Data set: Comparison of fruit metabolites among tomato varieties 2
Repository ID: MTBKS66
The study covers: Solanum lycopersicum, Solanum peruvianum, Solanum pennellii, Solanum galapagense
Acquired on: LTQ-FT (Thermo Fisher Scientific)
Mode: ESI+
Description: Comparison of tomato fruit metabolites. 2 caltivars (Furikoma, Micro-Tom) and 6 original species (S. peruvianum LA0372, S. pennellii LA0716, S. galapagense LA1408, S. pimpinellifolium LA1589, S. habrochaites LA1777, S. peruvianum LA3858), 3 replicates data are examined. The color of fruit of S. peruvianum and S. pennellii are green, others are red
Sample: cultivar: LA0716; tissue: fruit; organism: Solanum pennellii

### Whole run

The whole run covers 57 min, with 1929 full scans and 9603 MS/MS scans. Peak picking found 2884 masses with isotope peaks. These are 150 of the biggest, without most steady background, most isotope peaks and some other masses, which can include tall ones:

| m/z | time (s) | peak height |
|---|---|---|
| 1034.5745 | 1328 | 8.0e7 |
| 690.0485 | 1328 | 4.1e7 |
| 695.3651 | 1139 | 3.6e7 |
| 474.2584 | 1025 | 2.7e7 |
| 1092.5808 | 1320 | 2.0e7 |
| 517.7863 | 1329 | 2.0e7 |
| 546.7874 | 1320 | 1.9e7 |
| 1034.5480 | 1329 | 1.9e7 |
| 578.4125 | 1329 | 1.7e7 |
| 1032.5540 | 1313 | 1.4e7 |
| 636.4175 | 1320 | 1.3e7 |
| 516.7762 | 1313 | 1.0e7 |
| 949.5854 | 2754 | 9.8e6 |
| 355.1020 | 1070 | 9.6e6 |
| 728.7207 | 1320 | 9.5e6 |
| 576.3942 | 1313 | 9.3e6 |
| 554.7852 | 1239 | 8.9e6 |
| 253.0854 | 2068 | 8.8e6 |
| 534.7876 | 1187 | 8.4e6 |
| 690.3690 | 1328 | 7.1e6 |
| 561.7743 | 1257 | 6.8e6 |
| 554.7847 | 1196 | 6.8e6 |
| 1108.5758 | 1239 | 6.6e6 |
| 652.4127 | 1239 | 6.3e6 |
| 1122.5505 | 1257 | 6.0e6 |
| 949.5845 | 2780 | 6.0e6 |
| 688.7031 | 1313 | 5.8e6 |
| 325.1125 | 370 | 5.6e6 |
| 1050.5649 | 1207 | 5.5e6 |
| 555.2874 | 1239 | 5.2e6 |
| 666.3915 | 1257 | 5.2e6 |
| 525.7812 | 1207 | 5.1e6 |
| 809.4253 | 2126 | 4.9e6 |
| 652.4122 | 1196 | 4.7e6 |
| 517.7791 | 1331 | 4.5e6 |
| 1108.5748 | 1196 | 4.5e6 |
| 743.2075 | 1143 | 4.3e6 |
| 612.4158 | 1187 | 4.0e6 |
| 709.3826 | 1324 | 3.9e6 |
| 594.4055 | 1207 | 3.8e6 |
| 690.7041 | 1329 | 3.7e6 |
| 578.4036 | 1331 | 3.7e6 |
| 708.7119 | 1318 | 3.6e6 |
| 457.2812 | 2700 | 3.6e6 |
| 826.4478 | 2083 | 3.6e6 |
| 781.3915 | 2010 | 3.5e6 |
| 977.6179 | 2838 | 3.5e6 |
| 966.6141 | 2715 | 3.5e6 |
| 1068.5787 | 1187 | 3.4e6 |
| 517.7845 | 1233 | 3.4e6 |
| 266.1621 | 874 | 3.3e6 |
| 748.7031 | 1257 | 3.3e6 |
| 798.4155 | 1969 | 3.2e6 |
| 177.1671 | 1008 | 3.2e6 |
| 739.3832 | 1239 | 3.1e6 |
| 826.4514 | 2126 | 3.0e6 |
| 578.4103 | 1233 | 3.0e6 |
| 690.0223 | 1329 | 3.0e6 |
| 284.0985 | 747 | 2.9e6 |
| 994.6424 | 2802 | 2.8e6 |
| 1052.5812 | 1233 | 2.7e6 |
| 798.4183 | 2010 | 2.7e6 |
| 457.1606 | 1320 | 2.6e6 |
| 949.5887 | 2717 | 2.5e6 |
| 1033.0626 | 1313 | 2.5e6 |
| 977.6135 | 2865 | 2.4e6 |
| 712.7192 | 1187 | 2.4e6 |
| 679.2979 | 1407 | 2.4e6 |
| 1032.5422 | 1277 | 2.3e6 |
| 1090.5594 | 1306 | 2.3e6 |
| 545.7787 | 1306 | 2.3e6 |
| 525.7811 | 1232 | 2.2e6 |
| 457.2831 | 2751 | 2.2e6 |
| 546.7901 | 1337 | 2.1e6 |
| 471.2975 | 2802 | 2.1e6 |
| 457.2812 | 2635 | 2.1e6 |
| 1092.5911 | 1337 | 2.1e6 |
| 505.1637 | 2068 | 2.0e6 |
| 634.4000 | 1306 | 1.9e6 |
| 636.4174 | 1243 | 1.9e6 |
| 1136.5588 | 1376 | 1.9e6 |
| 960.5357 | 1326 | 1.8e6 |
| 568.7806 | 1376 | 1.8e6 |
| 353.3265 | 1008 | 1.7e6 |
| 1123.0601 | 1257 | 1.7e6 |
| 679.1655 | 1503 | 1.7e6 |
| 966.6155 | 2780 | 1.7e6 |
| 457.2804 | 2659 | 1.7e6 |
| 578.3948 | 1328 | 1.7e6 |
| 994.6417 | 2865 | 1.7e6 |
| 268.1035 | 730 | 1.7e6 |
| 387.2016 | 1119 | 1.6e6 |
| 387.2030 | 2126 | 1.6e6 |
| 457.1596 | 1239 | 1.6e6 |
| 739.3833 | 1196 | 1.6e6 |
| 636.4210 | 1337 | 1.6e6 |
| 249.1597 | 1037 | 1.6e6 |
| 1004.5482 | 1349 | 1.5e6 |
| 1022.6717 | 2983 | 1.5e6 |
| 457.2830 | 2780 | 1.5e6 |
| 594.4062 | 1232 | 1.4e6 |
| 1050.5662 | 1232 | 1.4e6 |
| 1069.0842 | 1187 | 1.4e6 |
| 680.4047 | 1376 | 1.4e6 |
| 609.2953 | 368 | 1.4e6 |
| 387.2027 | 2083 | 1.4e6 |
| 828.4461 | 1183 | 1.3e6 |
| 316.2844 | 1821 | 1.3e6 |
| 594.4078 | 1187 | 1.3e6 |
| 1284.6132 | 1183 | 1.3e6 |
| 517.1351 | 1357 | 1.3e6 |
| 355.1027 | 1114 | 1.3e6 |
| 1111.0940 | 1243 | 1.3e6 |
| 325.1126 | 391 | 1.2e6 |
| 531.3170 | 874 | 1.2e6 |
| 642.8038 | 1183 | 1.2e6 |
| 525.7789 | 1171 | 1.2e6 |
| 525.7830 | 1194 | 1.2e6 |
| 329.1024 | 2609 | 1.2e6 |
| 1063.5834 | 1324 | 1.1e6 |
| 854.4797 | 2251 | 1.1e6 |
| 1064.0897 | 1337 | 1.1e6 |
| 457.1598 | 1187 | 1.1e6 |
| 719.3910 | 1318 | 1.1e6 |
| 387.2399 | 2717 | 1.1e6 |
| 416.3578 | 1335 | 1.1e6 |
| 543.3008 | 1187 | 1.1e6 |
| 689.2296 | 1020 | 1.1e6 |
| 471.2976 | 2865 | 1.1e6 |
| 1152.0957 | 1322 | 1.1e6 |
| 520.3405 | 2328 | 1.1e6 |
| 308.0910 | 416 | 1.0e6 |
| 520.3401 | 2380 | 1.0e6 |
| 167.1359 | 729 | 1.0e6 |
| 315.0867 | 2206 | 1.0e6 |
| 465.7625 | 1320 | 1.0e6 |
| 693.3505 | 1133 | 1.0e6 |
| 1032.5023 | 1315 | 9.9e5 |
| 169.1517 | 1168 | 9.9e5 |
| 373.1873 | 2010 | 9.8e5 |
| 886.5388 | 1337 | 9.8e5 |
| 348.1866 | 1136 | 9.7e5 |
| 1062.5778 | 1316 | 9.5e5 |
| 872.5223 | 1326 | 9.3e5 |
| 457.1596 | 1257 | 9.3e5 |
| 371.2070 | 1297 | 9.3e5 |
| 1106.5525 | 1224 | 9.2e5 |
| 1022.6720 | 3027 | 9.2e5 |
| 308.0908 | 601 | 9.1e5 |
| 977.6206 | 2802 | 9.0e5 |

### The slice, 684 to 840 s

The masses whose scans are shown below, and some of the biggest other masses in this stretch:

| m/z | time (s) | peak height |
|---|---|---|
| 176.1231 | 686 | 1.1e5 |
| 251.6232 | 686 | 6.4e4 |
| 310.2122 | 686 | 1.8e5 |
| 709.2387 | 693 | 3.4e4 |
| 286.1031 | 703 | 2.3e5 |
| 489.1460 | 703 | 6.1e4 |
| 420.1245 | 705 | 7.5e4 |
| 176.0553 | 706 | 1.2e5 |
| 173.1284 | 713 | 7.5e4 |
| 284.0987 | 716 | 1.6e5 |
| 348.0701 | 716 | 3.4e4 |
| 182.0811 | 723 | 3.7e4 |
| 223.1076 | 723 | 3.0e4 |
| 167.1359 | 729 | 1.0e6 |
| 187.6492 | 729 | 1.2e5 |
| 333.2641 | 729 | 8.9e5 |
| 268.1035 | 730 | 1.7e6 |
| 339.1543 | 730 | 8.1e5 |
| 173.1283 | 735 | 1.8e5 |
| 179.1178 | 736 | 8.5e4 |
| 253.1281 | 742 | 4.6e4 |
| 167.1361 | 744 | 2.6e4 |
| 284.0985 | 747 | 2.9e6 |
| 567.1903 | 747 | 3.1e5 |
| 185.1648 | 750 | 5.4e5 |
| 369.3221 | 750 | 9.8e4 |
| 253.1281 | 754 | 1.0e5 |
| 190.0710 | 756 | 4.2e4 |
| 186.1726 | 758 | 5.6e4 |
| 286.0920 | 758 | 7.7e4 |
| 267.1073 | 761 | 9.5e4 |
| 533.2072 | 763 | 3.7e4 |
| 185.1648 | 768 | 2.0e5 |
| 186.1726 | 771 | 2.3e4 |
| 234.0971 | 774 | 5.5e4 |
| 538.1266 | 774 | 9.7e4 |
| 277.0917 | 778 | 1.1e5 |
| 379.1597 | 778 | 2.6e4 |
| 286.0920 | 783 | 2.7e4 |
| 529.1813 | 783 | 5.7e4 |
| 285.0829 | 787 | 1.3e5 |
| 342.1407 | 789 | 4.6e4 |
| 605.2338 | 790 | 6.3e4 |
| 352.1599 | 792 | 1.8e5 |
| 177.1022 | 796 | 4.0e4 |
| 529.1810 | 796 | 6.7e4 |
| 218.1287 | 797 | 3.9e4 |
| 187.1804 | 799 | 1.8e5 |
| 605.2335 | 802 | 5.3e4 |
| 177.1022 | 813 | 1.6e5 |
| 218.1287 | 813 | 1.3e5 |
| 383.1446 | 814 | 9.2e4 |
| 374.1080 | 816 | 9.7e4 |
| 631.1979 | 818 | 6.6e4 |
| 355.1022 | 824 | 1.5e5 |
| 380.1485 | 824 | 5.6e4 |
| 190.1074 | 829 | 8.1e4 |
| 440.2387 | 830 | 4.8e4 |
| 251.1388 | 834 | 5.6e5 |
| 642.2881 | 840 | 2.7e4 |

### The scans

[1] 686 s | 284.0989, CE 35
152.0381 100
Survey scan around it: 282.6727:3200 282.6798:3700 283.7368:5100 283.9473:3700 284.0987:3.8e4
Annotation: Tentative composition C10H14N5O5+. This scan alone may not settle the call.

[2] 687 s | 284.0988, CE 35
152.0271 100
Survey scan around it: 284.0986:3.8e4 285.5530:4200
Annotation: Tentative composition C10H14N5O5+. This scan alone may not settle the call. Much of the strong signal is not assigned to this ion.

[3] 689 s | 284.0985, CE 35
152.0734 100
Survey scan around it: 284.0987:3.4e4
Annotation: Tentative composition C10H14N5O5+. This scan alone may not settle the call. Much of the strong signal is not assigned to this ion.

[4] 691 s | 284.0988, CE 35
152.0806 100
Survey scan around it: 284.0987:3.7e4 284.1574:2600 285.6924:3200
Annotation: Tentative composition C10H14N5O5+. This scan alone may not settle the call.
Annotated peaks:
- 152.0806 C7H10N3O+ loss of C3H4N2O4
Structure candidates for C10H13N5O5 [M+H]+, most likely first:
- 21% Guanosine, Nc1nc2c(ncn2C2OC(CO)C(O)C2O)c(=O)[nH]1
- 3% Crotonoside, Nc1nc(O)nc2c1ncn2C1OC(CO)C(O)C1O
- 76% other

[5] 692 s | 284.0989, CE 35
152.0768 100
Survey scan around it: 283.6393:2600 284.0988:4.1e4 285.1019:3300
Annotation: Tentative composition C10H14N5O5+. This scan alone may not settle the call.
Structure candidates for C10H13N5O5 [M+H]+, most likely first:
- 21% Guanosine, Nc1nc2c(ncn2C2OC(CO)C(O)C2O)c(=O)[nH]1
- 3% Crotonoside, Nc1nc(O)nc2c1ncn2C1OC(CO)C(O)C1O
- 76% other

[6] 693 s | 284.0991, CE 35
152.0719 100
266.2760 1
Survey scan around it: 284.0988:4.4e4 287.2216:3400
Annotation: Tentative composition C10H14N5O5+. This scan alone may not settle the call.
Annotated peaks:
- 152.0719 C8H10NO2+ loss of C2H4N4O3
Structure candidates for C10H13N5O5 [M+H]+, most likely first:
- 21% Guanosine, Nc1nc2c(ncn2C2OC(CO)C(O)C2O)c(=O)[nH]1
- 3% Crotonoside, Nc1nc(O)nc2c1ncn2C1OC(CO)C(O)C1O
- 76% other

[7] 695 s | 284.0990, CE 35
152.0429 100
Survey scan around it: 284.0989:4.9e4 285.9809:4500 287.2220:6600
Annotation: Tentative composition C10H14N5O5+. This scan alone may not settle the call.
Structure candidates for C10H13N5O5 [M+H]+, most likely first:
- 21% Guanosine, Nc1nc2c(ncn2C2OC(CO)C(O)C2O)c(=O)[nH]1
- 3% Crotonoside, Nc1nc(O)nc2c1ncn2C1OC(CO)C(O)C1O
- 76% other

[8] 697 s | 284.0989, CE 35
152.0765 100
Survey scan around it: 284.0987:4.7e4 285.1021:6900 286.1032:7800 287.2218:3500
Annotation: Tentative composition C10H14N5O5+. This scan alone may not settle the call.
Structure candidates for C10H13N5O5 [M+H]+, most likely first:
- 21% Guanosine, Nc1nc2c(ncn2C2OC(CO)C(O)C2O)c(=O)[nH]1
- 3% Crotonoside, Nc1nc(O)nc2c1ncn2C1OC(CO)C(O)C1O
- 76% other

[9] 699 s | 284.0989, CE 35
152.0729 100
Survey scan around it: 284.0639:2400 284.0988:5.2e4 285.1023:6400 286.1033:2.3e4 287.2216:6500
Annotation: Tentative composition C10H14N5O5+. This scan alone may not settle the call. Much of the strong signal is not assigned to this ion.

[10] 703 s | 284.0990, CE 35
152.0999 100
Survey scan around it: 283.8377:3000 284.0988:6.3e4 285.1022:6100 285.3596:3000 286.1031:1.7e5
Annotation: Tentative composition C10H14N5O5+. This scan alone may not settle the call. Much of the strong signal is not assigned to this ion.

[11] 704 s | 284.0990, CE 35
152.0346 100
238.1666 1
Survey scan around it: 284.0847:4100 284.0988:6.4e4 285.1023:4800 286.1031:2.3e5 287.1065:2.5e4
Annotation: Tentative composition C10H14N5O5+. This scan alone may not settle the call.
Annotated peaks:
- 152.0346 C7H6NO3+ loss of C3H8N4O2
Structure candidates for C10H13N5O5 [M+H]+, most likely first:
- 21% Guanosine, Nc1nc2c(ncn2C2OC(CO)C(O)C2O)c(=O)[nH]1
- 3% Crotonoside, Nc1nc(O)nc2c1ncn2C1OC(CO)C(O)C1O
- 76% other

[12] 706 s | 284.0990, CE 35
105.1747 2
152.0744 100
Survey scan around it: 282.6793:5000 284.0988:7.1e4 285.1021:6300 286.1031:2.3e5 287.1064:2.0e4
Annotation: Tentative composition C10H14N5O5+. This scan alone may not settle the call. Much of the strong signal is not assigned to this ion.

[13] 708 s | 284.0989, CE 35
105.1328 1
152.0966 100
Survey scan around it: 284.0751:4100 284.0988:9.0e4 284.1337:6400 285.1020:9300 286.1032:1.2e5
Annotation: Tentative composition C10H14N5O5+. This scan alone may not settle the call. Much of the strong signal is not assigned to this ion.

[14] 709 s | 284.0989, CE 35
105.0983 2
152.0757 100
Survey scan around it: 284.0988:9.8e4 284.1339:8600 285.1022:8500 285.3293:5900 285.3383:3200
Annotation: Tentative composition C10H14N5O5+. This scan alone may not settle the call. Much of the strong signal is not assigned to this ion.

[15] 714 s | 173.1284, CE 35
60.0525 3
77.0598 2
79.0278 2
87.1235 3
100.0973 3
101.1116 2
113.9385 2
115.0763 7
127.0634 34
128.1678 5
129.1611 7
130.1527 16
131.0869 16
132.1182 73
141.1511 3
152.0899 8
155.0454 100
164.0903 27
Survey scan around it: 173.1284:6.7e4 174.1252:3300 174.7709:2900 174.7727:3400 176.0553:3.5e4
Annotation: Tentative composition C8H17N2O2+. Another ion of the same compound would help confirm this. Much of the strong signal is not assigned to this ion.

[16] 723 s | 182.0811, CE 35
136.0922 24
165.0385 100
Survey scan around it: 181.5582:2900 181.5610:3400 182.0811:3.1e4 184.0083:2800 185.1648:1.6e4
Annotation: Composition C9H12NO3+; not identified further. This scan alone may not settle the call. Much of the strong signal is not assigned to this ion.

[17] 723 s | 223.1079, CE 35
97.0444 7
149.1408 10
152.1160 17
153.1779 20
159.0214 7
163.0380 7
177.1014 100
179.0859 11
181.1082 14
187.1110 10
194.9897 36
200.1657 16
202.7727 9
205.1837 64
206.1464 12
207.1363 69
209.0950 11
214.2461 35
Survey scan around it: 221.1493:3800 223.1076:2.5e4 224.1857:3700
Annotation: Tentative composition C11H15N2O3+. Another ion of the same compound would help confirm this. Much of the strong signal is not assigned to this ion.

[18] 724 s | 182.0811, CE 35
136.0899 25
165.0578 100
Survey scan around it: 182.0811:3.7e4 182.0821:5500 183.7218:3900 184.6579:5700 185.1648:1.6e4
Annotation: Composition C9H12NO3+; not identified further. This scan alone may not settle the call.

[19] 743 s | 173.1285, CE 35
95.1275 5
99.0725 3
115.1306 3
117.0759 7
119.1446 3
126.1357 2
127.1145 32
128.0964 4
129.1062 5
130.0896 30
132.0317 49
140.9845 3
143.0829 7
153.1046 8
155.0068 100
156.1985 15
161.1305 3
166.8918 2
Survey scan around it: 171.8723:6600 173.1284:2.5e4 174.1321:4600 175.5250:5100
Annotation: Tentative composition C8H17N2O2+. Another ion of the same compound would help confirm this. Much of the strong signal is not assigned to this ion.

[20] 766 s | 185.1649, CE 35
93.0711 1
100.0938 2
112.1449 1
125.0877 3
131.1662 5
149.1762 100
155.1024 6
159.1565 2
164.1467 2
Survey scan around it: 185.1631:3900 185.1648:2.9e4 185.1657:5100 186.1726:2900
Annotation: Reads as multiply charged ion. Another ion of the same compound would help confirm this.

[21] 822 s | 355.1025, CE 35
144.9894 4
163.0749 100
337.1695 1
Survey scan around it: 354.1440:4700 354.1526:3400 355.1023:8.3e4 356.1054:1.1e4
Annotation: Likely Chlorogenic Acid, O=C(C=Cc1ccc(O)c(O)c1)OC1CC(O)(C(=O)O)CC(O)C1O or a close isomer (C16H18O9, [M+H]+). This scan alone may not settle the call.
Annotated peaks:
- 163.0749 C10H11O2+ loss of C6H8O7
Structure candidates for C16H18O9 [M+H]+, most likely first:
- 43% Chlorogenic Acid, O=C(C=Cc1ccc(O)c(O)c1)OC1CC(O)(C(=O)O)CC(O)C1O
- 10% Cryptochlorogenic acid, O=C(C=Cc1ccc(O)c(O)c1)OC1C(O)CC(O)(C(=O)O)CC1O
- 8% 1-Caffeoylquinic acid, O=C(C=Cc1ccc(O)c(O)c1)OC1(C(=O)O)CC(O)C(O)C(O)C1
- 3% O=C(C=Cc1ccc(O)c(O)c1)OC1CC(O)C(C(=O)O)C(O)C1O
- 3% O=C(C=Cc1ccc(O)c(O)c1)OC(=O)C1(O)CC(O)C(O)C(O)C1
- 33% other

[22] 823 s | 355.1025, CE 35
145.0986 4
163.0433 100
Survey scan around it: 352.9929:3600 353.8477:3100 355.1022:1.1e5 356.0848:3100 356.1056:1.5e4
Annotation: Composition C16H19O9+; not identified further. This scan alone may not settle the call.

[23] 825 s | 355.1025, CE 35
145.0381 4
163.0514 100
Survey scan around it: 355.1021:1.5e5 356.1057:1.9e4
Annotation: Composition C16H19O9+; not identified further. This scan alone may not settle the call. Much of the strong signal is not assigned to this ion.

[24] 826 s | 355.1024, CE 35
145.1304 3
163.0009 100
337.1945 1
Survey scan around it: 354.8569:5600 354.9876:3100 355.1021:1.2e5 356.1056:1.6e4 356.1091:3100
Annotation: Composition C16H19O9+; not identified further. This scan alone may not settle the call. Much of the strong signal is not assigned to this ion.

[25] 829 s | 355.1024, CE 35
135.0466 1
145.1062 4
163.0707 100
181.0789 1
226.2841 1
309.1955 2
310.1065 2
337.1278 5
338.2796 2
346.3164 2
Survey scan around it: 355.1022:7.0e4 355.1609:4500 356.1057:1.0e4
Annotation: Composition C16H19O9+; not identified further. This scan alone may not settle the call. Much of the strong signal is not assigned to this ion.

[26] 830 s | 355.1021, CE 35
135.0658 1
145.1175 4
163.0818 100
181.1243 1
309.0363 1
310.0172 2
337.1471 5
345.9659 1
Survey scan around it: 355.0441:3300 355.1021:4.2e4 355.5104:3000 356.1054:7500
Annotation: Composition C16H19O9+; not identified further. This scan alone may not settle the call.

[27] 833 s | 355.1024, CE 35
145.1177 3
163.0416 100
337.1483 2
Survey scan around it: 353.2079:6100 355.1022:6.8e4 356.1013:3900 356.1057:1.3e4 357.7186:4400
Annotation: Composition C16H19O9+; not identified further. This scan alone may not settle the call. Much of the strong signal is not assigned to this ion.

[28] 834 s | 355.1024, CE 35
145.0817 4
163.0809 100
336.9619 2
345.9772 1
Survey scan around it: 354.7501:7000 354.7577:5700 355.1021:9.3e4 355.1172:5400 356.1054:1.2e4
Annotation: Tentative composition C16H19O9+. This scan alone may not settle the call.

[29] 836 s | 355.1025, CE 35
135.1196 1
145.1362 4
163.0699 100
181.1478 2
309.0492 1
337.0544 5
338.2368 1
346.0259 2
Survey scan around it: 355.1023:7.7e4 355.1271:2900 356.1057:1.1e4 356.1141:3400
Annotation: Tentative composition C16H19O9+. This scan alone may not settle the call. Much of the strong signal is not assigned to this ion.

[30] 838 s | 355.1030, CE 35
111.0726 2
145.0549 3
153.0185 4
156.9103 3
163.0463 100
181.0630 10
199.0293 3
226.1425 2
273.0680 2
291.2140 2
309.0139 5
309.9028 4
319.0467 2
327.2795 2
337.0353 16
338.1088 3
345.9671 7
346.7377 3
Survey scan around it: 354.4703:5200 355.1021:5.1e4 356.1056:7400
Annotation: Tentative composition C16H19O9+. This scan alone may not settle the call.

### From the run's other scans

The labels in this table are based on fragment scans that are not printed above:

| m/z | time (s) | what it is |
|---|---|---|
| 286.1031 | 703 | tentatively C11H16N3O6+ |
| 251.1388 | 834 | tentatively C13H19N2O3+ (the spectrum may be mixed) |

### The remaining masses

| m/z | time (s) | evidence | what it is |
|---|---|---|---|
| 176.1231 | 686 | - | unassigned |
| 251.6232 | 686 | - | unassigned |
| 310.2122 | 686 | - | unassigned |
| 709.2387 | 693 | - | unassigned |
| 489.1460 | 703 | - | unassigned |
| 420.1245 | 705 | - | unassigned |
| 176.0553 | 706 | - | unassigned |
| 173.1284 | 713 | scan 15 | tentatively C8H17N2O2+ (the spectrum may be mixed) |
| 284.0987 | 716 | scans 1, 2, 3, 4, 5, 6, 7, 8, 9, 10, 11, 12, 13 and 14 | tentatively C10H14N5O5+ |
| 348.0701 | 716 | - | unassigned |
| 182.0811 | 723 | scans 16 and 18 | probably C9H12NO3+ (the spectrum may be mixed) |
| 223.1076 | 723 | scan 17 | tentatively C11H15N2O3+ (the spectrum may be mixed) |
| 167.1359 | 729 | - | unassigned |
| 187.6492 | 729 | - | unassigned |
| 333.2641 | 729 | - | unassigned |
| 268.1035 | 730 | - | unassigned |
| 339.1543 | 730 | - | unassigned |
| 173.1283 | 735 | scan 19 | tentatively C8H17N2O2+ (the spectrum may be mixed) |
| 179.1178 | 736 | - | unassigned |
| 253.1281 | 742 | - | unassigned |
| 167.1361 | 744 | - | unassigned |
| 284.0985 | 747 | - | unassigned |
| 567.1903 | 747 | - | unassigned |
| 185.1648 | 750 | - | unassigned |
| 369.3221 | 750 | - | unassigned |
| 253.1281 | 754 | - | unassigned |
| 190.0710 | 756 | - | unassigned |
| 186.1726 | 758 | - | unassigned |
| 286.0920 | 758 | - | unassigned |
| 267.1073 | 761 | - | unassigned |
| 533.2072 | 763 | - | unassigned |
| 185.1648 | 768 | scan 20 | probably a multiply charged ion |
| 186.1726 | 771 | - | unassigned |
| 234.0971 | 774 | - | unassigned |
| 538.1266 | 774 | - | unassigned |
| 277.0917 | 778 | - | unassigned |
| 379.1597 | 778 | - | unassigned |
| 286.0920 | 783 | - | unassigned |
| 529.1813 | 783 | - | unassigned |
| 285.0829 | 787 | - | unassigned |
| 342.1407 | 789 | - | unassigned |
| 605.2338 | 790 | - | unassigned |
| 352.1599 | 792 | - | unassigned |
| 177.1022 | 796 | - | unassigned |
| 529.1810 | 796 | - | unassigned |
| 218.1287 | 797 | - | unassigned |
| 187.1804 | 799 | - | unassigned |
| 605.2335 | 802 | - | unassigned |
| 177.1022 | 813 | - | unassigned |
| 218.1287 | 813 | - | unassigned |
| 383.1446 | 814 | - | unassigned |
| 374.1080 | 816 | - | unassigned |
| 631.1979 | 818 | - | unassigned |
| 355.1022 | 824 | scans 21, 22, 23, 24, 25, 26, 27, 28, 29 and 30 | likely Chlorogenic Acid or an isomer, C16H18O9 [M+H]+ |
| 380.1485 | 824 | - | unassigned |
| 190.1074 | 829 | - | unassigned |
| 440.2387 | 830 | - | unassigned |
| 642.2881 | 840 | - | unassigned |